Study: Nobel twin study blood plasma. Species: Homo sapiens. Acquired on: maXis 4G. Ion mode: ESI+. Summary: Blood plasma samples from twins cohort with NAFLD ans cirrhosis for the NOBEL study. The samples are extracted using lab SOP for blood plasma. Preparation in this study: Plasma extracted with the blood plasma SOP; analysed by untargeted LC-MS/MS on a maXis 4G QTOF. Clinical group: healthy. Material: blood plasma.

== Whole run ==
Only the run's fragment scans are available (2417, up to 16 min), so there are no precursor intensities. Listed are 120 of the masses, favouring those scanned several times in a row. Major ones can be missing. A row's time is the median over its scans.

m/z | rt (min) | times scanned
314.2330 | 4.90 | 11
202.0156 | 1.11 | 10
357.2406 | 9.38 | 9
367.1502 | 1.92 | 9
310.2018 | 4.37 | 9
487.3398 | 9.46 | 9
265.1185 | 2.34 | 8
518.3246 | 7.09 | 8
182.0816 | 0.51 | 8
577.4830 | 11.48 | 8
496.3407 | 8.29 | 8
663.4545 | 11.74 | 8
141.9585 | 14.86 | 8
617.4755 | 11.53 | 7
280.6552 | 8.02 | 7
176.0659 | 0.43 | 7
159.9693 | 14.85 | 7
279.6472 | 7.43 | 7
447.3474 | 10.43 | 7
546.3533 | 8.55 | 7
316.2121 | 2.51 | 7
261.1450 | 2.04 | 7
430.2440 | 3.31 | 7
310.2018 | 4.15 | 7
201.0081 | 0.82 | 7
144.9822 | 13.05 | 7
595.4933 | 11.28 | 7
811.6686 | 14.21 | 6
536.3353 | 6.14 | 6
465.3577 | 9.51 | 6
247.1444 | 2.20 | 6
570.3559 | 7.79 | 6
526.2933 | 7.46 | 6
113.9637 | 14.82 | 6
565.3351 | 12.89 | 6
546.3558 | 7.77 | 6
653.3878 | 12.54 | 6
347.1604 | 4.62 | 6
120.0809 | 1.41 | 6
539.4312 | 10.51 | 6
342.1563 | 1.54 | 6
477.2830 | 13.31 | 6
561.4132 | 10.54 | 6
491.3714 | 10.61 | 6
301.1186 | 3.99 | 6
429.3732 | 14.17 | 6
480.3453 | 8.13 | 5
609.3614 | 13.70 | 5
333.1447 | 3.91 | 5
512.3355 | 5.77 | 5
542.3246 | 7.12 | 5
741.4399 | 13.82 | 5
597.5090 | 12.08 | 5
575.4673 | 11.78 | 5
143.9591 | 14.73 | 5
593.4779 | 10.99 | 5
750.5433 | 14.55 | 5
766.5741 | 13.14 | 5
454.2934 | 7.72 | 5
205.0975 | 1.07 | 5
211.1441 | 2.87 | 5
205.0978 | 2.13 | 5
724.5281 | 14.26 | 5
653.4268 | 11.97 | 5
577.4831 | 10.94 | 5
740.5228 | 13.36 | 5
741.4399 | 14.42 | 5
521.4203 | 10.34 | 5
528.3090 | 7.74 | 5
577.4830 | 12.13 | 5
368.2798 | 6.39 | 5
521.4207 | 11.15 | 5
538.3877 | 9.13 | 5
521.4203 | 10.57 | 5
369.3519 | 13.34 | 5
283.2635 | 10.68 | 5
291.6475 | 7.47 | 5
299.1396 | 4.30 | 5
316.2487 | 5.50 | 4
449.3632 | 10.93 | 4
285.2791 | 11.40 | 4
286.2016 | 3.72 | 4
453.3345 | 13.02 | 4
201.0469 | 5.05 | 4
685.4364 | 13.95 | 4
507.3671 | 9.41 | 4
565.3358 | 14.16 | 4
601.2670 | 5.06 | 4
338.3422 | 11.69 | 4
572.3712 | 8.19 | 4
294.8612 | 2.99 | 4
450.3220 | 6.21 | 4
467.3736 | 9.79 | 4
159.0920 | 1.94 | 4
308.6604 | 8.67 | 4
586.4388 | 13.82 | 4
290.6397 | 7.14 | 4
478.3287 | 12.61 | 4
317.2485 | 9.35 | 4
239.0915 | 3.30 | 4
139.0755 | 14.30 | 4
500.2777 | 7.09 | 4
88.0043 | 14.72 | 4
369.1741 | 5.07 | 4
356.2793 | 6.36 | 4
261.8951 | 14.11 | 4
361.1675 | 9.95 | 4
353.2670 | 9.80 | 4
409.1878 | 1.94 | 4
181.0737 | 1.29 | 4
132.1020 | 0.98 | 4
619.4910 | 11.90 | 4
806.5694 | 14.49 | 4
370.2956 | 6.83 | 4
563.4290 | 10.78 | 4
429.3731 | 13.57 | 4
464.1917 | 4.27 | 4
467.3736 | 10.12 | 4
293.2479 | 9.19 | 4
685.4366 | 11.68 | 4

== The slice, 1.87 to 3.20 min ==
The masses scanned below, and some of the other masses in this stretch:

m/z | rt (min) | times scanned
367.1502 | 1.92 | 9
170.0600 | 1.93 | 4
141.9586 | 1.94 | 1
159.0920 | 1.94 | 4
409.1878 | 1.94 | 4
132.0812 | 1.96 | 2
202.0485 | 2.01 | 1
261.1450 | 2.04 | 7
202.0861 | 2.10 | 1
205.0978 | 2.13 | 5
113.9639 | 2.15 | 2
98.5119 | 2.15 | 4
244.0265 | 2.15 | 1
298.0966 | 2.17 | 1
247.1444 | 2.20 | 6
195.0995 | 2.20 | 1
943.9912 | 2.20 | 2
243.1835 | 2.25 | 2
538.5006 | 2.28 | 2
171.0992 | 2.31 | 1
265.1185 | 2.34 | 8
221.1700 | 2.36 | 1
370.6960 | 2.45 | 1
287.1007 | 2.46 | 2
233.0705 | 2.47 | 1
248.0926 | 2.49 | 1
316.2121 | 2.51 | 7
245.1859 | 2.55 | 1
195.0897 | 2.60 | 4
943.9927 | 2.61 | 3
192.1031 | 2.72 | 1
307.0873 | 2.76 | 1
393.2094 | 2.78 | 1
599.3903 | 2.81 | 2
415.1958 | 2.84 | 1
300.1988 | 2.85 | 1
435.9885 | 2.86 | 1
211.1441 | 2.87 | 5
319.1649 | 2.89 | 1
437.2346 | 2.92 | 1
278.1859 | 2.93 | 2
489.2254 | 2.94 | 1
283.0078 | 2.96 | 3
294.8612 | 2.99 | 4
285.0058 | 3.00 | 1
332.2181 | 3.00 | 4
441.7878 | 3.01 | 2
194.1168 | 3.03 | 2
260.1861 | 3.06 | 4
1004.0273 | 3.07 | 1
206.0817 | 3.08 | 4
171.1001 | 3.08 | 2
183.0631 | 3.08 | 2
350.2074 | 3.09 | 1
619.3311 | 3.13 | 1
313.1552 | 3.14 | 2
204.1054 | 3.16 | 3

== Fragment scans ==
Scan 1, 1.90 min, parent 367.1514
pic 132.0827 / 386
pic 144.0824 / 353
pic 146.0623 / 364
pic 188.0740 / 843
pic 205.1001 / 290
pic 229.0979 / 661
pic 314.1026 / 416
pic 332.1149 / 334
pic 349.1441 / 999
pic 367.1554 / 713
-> Mass differences fit H2O + NH3 to 332.1149.

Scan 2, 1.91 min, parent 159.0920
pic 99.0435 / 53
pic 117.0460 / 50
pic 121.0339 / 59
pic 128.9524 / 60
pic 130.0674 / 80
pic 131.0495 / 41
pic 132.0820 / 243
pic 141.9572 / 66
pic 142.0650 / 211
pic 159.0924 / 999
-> C10H11N2+; most likely C10H10N2 as [M+H]+. No structure assigned.

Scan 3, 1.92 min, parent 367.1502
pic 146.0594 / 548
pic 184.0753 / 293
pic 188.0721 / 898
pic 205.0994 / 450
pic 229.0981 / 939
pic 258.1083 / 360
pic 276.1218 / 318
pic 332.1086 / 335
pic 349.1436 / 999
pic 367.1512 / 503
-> Tentative composition C17H23N2O7+. This scan alone may not settle the call.

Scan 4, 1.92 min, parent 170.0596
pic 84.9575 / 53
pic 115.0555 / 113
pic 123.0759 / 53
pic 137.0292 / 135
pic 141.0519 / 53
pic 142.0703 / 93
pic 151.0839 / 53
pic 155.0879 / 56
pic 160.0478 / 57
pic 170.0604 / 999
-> Composition C11H8NO+; not identified further. This scan alone may not settle the call.

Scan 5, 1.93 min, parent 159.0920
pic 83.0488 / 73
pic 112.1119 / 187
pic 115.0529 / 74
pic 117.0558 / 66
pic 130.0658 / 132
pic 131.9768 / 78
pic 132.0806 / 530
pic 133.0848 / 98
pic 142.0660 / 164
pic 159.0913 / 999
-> C10H11N2+; most likely C10H10N2 as [M+H]+. No structure assigned. This scan alone may not settle the call. Confidence 0.89.
Candidates for C10H10N2 [M+H]+, with the chance of each: 1,5-Naphthalenediamine, Nc1cccc2c(N)cccc12 (0.21); 1,2,3,4-tetrahydropyrrolo[2,3-b]indole, c1ccc2c3c([nH]c2c1)NCC3 (0.10); 1,8-Diaminonaphthalene, Nc1cccc2cccc(N)c12 (0.03); 2-(1H-indol-3-yl)ethanimine, N=CCc1c[nH]c2ccccc12 (0.03); not listed (0.63)
Peak assignments: 159.0913 C10H11N2+ precursor; 142.0660 C10H8N+ (loss of NH3); 132.0806 C9H10N+ (loss of HCN); 130.0658 C9H8N+ (loss of CH3N)

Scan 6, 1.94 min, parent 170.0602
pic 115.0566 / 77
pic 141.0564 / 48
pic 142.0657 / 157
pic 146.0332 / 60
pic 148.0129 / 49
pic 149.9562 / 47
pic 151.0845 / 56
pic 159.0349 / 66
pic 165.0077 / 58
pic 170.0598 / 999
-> C11H8NO+; most likely C11H7NO as [M+H]+. No structure assigned.

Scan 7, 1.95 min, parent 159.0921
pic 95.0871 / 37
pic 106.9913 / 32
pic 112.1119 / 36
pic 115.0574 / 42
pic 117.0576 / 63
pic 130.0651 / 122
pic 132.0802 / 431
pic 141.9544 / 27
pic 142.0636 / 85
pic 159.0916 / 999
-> C10H11N2+; most likely C10H10N2 as [M+H]+. No structure assigned. This scan alone may not settle the call. Confidence 0.80.
Candidates for C10H10N2 [M+H]+, with the chance of each: 1,2,3,4-tetrahydropyrrolo[2,3-b]indole, c1ccc2c3c([nH]c2c1)NCC3 (0.34); 3-(aziridin-2-yl)-1H-indole, c1ccc2c(C3CN3)c[nH]c2c1 (0.05); 2-(1H-indol-3-yl)ethanimine, N=CCc1c[nH]c2ccccc12 (0.03); not listed (0.58)
Peak assignments: 159.0916 C10H11N2+ precursor; 132.0802 C9H10N+ (loss of HCN); 130.0651 C9H8N+ (loss of CH3N); 117.0576 C8H7N+•

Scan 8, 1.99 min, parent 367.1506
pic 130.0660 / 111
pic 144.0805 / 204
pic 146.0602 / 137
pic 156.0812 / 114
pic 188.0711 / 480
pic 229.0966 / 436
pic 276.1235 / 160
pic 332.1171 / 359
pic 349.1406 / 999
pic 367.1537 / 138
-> [M+H]+ of C17H22N2O7; probably 1-beta-D-Glucopyranosyl-L-tryptophan, NC(Cc1cn(C2OC(CO)C(O)C(O)C2O)c2ccccc12)C(=O)O or a near isomer. Confidence 0.81.
Peak assignments: 367.1537 C17H23N2O7+ precursor; 349.1406 C17H21N2O6+ (loss of H2O); 276.1235 C15H18NO4+ (loss of C2H5NO3); 229.0966 C13H13N2O2+; 188.0711 C11H10NO2+; 156.0812 C11H10N+; 146.0602 C9H8NO+; 144.0805 C10H10N+; 130.0660 C9H8N+

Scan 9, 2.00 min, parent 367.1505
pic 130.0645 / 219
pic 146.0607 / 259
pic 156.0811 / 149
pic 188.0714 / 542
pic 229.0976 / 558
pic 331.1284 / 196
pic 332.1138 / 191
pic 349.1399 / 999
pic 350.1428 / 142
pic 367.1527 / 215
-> [M+H]+ of C17H22N2O7; probably 1-beta-D-Glucopyranosyl-L-tryptophan, NC(Cc1cn(C2OC(CO)C(O)C(O)C2O)c2ccccc12)C(=O)O or a near isomer. Confidence 0.82.
Peak assignments: 367.1527 C17H23N2O7+ precursor; 349.1399 C17H21N2O6+ (loss of H2O); 332.1138 C17H18NO6+ (loss of H2O + NH3); 331.1284 C17H19N2O5+ (loss of 2 H2O); 229.0976 C13H13N2O2+; 188.0714 C11H10NO2+; 156.0811 C11H10N+; 146.0607 C9H8NO+; 130.0645 C9H8N+

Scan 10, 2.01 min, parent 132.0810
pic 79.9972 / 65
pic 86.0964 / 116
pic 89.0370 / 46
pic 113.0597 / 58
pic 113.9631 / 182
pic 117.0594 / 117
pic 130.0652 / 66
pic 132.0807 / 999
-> Composition C9H10N+; not identified further. This scan alone may not settle the call.

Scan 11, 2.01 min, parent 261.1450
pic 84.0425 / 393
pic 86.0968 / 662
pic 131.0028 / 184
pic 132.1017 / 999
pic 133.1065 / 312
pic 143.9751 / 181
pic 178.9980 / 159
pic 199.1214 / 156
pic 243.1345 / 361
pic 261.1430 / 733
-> Tentatively gamma-Glutamylleucine, CC(C)CC(NC(=O)CCC(N)C(=O)O)C(=O)O or a related isomer (C11H20N2O5, [M+H]+).

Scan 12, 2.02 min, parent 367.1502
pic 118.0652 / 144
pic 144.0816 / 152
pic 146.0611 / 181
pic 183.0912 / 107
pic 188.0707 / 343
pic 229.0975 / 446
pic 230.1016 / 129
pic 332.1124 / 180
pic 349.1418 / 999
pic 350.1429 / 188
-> Composition C17H23N2O7+; not identified further.

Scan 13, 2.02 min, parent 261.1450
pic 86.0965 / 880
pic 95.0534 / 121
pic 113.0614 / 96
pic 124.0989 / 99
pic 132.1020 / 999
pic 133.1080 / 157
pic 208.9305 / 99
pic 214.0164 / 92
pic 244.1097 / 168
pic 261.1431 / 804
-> C11H21N2O5+; most likely C11H20N2O5 as [M+H]+. No structure assigned. Confidence 0.85. Likely class: Carboxylic acids and derivatives.
Candidates for C11H20N2O5 [M+H]+, with the chance of each: 2-[[(4S)-4-amino-4-carboxybutanoyl]amino]hexanoic acid, CCCCC(NC(=O)CCC(N)C(=O)O)C(=O)O (0.14); gamma-Glutamylleucine, CC(C)CC(NC(=O)CCC(N)C(=O)O)C(=O)O (0.06); gamma-Glu-Ile, CCC(C)C(NC(=O)CCC(N)C(=O)O)C(=O)O (0.05); not listed (0.75)
Peak assignments: 261.1431 C11H21N2O5+ precursor; 132.1020 C6H14NO2+; 86.0965 C5H12N+

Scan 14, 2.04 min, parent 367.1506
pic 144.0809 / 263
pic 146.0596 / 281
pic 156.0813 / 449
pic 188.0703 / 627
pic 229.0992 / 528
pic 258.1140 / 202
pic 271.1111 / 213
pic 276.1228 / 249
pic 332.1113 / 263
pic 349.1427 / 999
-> Composition C17H23N2O7+; not identified further. This scan alone may not settle the call.

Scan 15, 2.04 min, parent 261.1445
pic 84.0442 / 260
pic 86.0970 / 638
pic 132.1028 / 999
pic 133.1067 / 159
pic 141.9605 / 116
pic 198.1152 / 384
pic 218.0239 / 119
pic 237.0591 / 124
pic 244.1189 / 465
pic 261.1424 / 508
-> Mass differences fit C5H7NO3 to 132.1028. Fragments with one fitting formula: 86.0970 C5H12N+, 84.0442 C4H6NO+.

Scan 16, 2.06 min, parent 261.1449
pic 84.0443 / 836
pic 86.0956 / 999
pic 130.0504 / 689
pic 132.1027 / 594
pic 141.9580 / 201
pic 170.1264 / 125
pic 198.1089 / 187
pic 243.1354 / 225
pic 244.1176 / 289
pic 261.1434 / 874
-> Tentatively gamma-Glutamylleucine, CC(C)CC(NC(=O)CCC(N)C(=O)O)C(=O)O or a related isomer (C11H20N2O5, [M+H]+). Confidence 0.58. Likely class: Carboxylic acids and derivatives.
Candidates for C11H20N2O5 [M+H]+, with the chance of each: gamma-Glutamylleucine, CC(C)CC(NC(=O)CCC(N)C(=O)O)C(=O)O (0.43); gamma-Glu-Ile, CCC(C)C(NC(=O)CCC(N)C(=O)O)C(=O)O (0.23); 2-[[(4S)-4-amino-4-carboxybutanoyl]amino]hexanoic acid, CCCCC(NC(=O)CCC(N)C(=O)O)C(=O)O (0.04); not listed (0.30)
Peak assignments: 261.1434 C11H21N2O5+ precursor; 244.1176 C11H18NO5+ (loss of NH3); 132.1027 C6H14NO2+; 130.0504 C5H8NO3+; 86.0956 C5H12N+; 84.0443 C4H6NO+

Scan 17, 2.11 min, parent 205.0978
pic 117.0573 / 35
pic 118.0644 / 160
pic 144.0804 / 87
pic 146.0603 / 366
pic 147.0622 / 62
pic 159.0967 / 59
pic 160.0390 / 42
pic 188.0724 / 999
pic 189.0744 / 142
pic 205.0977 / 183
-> Composition C11H13N2O2+; not identified further. This scan alone may not settle the call.

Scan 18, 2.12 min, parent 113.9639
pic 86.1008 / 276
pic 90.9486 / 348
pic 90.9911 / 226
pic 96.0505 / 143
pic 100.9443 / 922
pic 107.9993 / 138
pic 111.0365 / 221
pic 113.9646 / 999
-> Probably not a sample metabolite as such: iron adduct ion, FeC2H4NO+. This scan alone may not settle the call. Confidence 0.94.

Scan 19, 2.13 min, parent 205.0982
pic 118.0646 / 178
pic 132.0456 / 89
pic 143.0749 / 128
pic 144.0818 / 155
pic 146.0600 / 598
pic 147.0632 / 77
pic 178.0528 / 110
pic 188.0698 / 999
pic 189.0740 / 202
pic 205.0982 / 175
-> Likely Tryptophan, NC(Cc1c[nH]c2ccccc12)C(=O)O (C11H12N2O2, [M+H]+). This scan alone may not settle the call. Confidence 0.87.
Candidates for C11H12N2O2 [M+H]+, with the chance of each: Tryptophan, NC(Cc1c[nH]c2ccccc12)C(=O)O (0.87); not listed (0.13)
Peak assignments: 205.0982 C11H13N2O2+ precursor; 188.0698 C11H10NO2+ (loss of NH3); 146.0600 C9H8NO+ (loss of C2H5NO); 118.0646 C8H8N+ (*c1c[nH]c2ccccc12)

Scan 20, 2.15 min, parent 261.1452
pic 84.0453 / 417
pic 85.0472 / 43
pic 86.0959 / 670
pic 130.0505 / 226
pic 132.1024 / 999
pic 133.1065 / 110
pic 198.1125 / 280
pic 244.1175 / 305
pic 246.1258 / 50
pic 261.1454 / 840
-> Tentatively gamma-Glutamylleucine, CC(C)CC(NC(=O)CCC(N)C(=O)O)C(=O)O or a related isomer (C11H20N2O5, [M+H]+). Confidence 0.55. Likely class: Carboxylic acids and derivatives.
Peak assignments: 261.1454 C11H21N2O5+ precursor; 244.1175 C11H18NO5+ (loss of NH3); 198.1125 C10H16NO3+ (loss of CH5NO2); 132.1024 C6H14NO2+; 130.0505 C5H8NO3+; 86.0959 C5H12N+; 84.0453 C4H6NO+

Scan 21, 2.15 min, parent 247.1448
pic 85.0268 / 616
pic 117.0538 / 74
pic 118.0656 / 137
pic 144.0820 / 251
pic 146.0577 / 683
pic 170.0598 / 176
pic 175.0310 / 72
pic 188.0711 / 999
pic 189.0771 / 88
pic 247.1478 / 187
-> Composition C14H19N2O2+; not identified further. This scan alone may not settle the call.

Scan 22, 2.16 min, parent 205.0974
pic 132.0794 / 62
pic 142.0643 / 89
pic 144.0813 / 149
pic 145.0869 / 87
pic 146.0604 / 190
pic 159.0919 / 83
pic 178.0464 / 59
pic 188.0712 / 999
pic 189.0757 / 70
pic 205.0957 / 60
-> [M+H]+ of C11H12N2O2; best candidate, uncertain: Tryptophan, NC(Cc1c[nH]c2ccccc12)C(=O)O. Confidence 0.64. Likely class: Indoles and derivatives.
Candidates for C11H12N2O2 [M+H]+, with the chance of each: Tryptophan, NC(Cc1c[nH]c2ccccc12)C(=O)O (0.64); not listed (0.36)
Peak assignments: 205.0957 C11H13N2O2+ precursor; 188.0712 C11H10NO2+ (loss of NH3); 159.0919 C10H11N2+ (loss of CH2O2); 146.0604 C9H8NO+ (loss of C2H5NO); 144.0813 C10H10N+ (loss of CH3NO2); 142.0643 C10H8N+ (loss of CH5NO2)

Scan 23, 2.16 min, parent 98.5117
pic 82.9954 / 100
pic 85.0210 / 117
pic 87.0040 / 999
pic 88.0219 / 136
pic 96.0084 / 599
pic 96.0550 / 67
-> Not annotated.

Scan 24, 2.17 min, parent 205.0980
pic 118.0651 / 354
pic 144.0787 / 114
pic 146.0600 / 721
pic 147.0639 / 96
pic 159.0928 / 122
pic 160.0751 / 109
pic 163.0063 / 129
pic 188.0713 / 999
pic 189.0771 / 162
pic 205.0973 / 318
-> Likely Tryptophan, NC(Cc1c[nH]c2ccccc12)C(=O)O (C11H12N2O2, [M+H]+). Confidence 0.87. Likely class: Indoles and derivatives. This scan alone may not settle the call.
Candidates for C11H12N2O2 [M+H]+, with the chance of each: Tryptophan, NC(Cc1c[nH]c2ccccc12)C(=O)O (0.87); not listed (0.13)
Peak assignments: 205.0973 C11H13N2O2+ precursor; 188.0713 C11H10NO2+ (loss of NH3); 160.0751 C10H10NO+ (loss of CH3NO); 146.0600 C9H8NO+ (loss of C2H5NO); 118.0651 C8H8N+ (*c1c[nH]c2ccccc12)

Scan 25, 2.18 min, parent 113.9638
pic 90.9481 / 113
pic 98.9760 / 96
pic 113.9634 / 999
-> Probably not a sample metabolite as such: iron adduct ion, FeC2H4NO+. This scan alone may not settle the call. Confidence 0.95.

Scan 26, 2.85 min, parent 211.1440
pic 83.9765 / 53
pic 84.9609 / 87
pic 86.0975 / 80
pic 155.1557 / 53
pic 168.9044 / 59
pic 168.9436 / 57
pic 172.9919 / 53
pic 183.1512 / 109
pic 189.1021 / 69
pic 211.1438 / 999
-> Tentative composition C11H19N2O2+.

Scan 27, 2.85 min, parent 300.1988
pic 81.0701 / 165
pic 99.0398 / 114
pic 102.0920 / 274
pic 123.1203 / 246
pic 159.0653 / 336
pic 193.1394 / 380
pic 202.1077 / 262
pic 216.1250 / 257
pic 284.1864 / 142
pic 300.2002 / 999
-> Fragments with one fitting formula: 102.0920 C5H12NO+, 81.0701 C6H9+.

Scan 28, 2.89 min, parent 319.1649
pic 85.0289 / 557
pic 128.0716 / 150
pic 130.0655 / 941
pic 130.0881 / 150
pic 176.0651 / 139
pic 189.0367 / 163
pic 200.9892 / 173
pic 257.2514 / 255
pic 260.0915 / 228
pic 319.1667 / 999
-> Tentative composition C17H23N2O4+.

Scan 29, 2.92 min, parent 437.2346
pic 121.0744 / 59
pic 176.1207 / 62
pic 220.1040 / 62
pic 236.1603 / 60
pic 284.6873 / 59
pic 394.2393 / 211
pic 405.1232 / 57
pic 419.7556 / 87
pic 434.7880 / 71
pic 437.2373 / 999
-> Tentative composition C18H38NaO10+. Another ion of the same compound would help confirm this.

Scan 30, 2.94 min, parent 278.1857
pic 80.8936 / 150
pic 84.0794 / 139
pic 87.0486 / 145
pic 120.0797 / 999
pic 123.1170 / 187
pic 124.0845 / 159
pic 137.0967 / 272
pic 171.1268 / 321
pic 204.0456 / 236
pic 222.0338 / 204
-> Fragments with one fitting formula: 137.0967 C9H13O+, 123.1170 C9H15+.

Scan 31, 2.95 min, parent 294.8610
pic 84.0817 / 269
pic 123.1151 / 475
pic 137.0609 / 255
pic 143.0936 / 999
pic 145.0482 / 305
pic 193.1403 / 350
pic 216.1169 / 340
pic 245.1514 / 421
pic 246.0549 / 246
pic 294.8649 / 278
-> No annotation.

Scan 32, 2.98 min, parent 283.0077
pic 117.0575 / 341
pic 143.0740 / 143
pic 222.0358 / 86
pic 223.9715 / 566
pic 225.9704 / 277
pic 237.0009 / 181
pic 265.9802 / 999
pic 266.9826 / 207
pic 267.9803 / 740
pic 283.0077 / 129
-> Tentative composition C11H12BrN2O2+. This scan alone may not settle the call.

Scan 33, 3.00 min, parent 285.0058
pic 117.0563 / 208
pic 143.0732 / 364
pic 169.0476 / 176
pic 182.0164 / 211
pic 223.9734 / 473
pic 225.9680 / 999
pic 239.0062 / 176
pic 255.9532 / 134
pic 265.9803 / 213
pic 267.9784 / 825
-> Mass differences fit NH3 to 267.9784.

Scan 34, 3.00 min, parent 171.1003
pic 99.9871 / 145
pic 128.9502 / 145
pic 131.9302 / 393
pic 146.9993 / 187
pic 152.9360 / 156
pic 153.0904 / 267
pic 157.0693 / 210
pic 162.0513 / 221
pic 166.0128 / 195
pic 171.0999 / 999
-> Mass differences fit H2O to 153.0904.

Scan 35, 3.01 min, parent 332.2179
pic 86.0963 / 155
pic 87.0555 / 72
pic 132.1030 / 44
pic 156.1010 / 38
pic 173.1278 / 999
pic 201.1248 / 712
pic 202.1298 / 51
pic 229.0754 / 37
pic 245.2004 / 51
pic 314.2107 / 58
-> C15H30N3O5+; most likely C15H29N3O5 as [M+H]+. No structure assigned. Confidence 0.93. Likely class: Carboxylic acids and derivatives. This scan alone may not settle the call.
Candidates for C15H29N3O5 [M+H]+, with the chance of each: Ser-Ile-Ile, CCC(C)C(NC(=O)C(NC(=O)C(N)CO)C(C)CC)C(=O)O (0.14); Ser-Ile-Leu, CCC(C)C(NC(=O)C(N)CO)C(=O)NC(CC(C)C)C(=O)O (0.09); Ser-Leu-Leu, CC(C)CC(NC(=O)C(CC(C)C)NC(=O)C(N)CO)C(=O)O (0.04); Ser-Leu-Ile, CCC(C)C(NC(=O)C(CC(C)C)NC(=O)C(N)CO)C(=O)O (0.03); not listed (0.70)
Peak assignments: 173.1278 C8H17N2O2+; 87.0555 C3H7N2O+; 86.0963 C5H12N+

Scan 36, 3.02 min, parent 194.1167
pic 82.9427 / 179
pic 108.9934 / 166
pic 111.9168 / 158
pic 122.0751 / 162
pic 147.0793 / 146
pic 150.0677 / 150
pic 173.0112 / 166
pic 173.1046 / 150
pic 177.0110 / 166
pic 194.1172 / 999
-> Tentative composition C11H16NO2+. This scan alone may not settle the call.

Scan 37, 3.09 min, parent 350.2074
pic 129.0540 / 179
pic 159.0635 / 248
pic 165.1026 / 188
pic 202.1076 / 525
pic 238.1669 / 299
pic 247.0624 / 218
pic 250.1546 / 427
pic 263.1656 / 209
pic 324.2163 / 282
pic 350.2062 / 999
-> Tentative composition C18H28N3O4+.

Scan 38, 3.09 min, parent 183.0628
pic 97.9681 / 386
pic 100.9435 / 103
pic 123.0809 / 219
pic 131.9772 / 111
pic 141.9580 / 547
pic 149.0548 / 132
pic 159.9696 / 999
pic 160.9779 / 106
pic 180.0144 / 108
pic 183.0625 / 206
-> Reads as inorganic or metal-containing ion. This scan alone may not settle the call. Confidence 0.78.

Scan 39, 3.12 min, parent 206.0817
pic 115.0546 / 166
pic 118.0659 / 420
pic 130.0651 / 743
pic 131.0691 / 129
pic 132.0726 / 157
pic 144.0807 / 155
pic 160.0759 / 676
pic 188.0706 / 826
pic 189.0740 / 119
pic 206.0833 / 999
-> Candidate ion formulas, none certain: C11H12NO3+ 0.93. The first would be C11H11NO3 as [M+H]+. If C11H12NO3+: fragment formulas: 188.0706 C11H10NO2+, 160.0759 C10H10NO+, 144.0807 C10H10N+, 130.0651 C9H8N+, 118.0659 C8H8N+, 115.0546 C9H7+. Mass differences fit H2O to 188.0706, CH2O2 to 160.0759.

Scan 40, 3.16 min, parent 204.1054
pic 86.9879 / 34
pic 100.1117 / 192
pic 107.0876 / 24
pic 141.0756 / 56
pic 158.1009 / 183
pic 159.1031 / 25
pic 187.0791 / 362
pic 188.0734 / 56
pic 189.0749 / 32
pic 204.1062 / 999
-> C9H18NO2S+; most likely C9H17NO2S as [M+H]+. No structure assigned. Confidence 0.93. Likely class: Carboxylic acids and derivatives. This scan alone may not settle the call.
Candidates for C9H17NO2S [M+H]+, with the chance of each: 2-pentyl-1,3-thiazolidine-4-carboxylic acid, CCCCCC1NC(C(=O)O)CS1 (0.24); 2-pentan-2-yl-1,3-thiazolidine-4-carboxylic acid, CCCC(C)C1NC(C(=O)O)CS1 (0.11); CC(C)CCC1NC(C(=O)O)CS1 (in silico) (0.03); not listed (0.62)
Peak assignments: 204.1062 C9H18NO2S+ precursor; 188.0734 C8H14NO2S+ (loss of CH4); 187.0791 C9H15O2S+ (loss of NH3); 100.1117 C6H14N+

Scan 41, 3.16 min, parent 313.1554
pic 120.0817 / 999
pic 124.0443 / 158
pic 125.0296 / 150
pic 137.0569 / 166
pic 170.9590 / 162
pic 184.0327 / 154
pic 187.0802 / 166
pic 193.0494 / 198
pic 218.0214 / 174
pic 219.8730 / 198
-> Tentative composition C18H21N2O3+. Much of the strong signal is not assigned to this ion.

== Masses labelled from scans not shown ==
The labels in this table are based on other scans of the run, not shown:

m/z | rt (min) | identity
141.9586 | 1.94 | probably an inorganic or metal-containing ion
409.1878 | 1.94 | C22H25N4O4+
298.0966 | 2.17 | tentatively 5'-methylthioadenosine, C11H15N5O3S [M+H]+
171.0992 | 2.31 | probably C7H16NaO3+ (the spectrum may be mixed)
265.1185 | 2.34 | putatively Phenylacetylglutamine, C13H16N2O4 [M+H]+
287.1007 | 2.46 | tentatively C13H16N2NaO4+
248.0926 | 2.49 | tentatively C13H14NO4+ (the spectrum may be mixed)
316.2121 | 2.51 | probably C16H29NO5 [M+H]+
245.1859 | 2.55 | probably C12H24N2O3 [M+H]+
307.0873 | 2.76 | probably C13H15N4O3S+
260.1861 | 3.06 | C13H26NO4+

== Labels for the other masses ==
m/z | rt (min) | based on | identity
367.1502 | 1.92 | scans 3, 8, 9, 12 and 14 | likely 1-beta-D-Glucopyranosyl-L-tryptophan or an isomer, C17H22N2O7 [M+H]+
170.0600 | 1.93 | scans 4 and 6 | probably C11H7NO [M+H]+
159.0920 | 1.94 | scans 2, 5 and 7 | probably C10H10N2 [M+H]+
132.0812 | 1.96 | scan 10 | probably C9H10N+
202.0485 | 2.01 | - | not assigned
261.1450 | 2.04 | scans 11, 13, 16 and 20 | tentatively gamma-Glutamylleucine or an isomer, C11H20N2O5 [M+H]+
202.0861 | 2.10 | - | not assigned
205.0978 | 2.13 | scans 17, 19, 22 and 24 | likely Tryptophan, C11H12N2O2 [M+H]+
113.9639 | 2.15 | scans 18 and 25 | probably an iron adduct ion
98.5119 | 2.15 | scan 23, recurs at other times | not assigned (perhaps background, or a peak's tail)
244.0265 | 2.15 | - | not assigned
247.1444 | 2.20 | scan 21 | probably C14H19N2O2+
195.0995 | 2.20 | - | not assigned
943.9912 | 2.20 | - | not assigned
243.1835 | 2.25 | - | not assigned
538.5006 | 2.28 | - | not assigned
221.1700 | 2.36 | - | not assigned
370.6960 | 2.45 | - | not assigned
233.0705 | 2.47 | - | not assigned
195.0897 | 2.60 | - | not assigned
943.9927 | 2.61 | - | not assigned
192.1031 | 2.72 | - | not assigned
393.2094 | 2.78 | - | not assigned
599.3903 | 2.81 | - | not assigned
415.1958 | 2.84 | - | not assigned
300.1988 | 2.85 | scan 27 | not assigned
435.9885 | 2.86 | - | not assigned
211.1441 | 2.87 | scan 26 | tentatively C11H19N2O2+
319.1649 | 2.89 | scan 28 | tentatively C17H23N2O4+
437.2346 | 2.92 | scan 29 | tentatively C18H38NaO10+
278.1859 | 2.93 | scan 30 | not assigned
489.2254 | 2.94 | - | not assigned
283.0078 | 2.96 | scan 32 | tentatively C11H12BrN2O2+
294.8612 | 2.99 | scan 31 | not assigned
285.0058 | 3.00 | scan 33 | not assigned
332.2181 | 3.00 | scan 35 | probably C15H29N3O5 [M+H]+
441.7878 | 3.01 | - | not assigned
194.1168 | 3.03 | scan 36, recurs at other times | tentatively C11H16NO2+ (perhaps background, or a peak's tail)
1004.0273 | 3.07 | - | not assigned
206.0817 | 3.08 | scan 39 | not assigned
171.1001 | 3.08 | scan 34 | not assigned
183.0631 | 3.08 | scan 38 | probably an inorganic or metal-containing ion
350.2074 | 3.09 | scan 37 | tentatively C18H28N3O4+
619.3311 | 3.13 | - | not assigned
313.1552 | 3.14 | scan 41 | tentatively C18H21N2O3+ (the spectrum may be mixed)
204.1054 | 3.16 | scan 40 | probably C9H17NO2S [M+H]+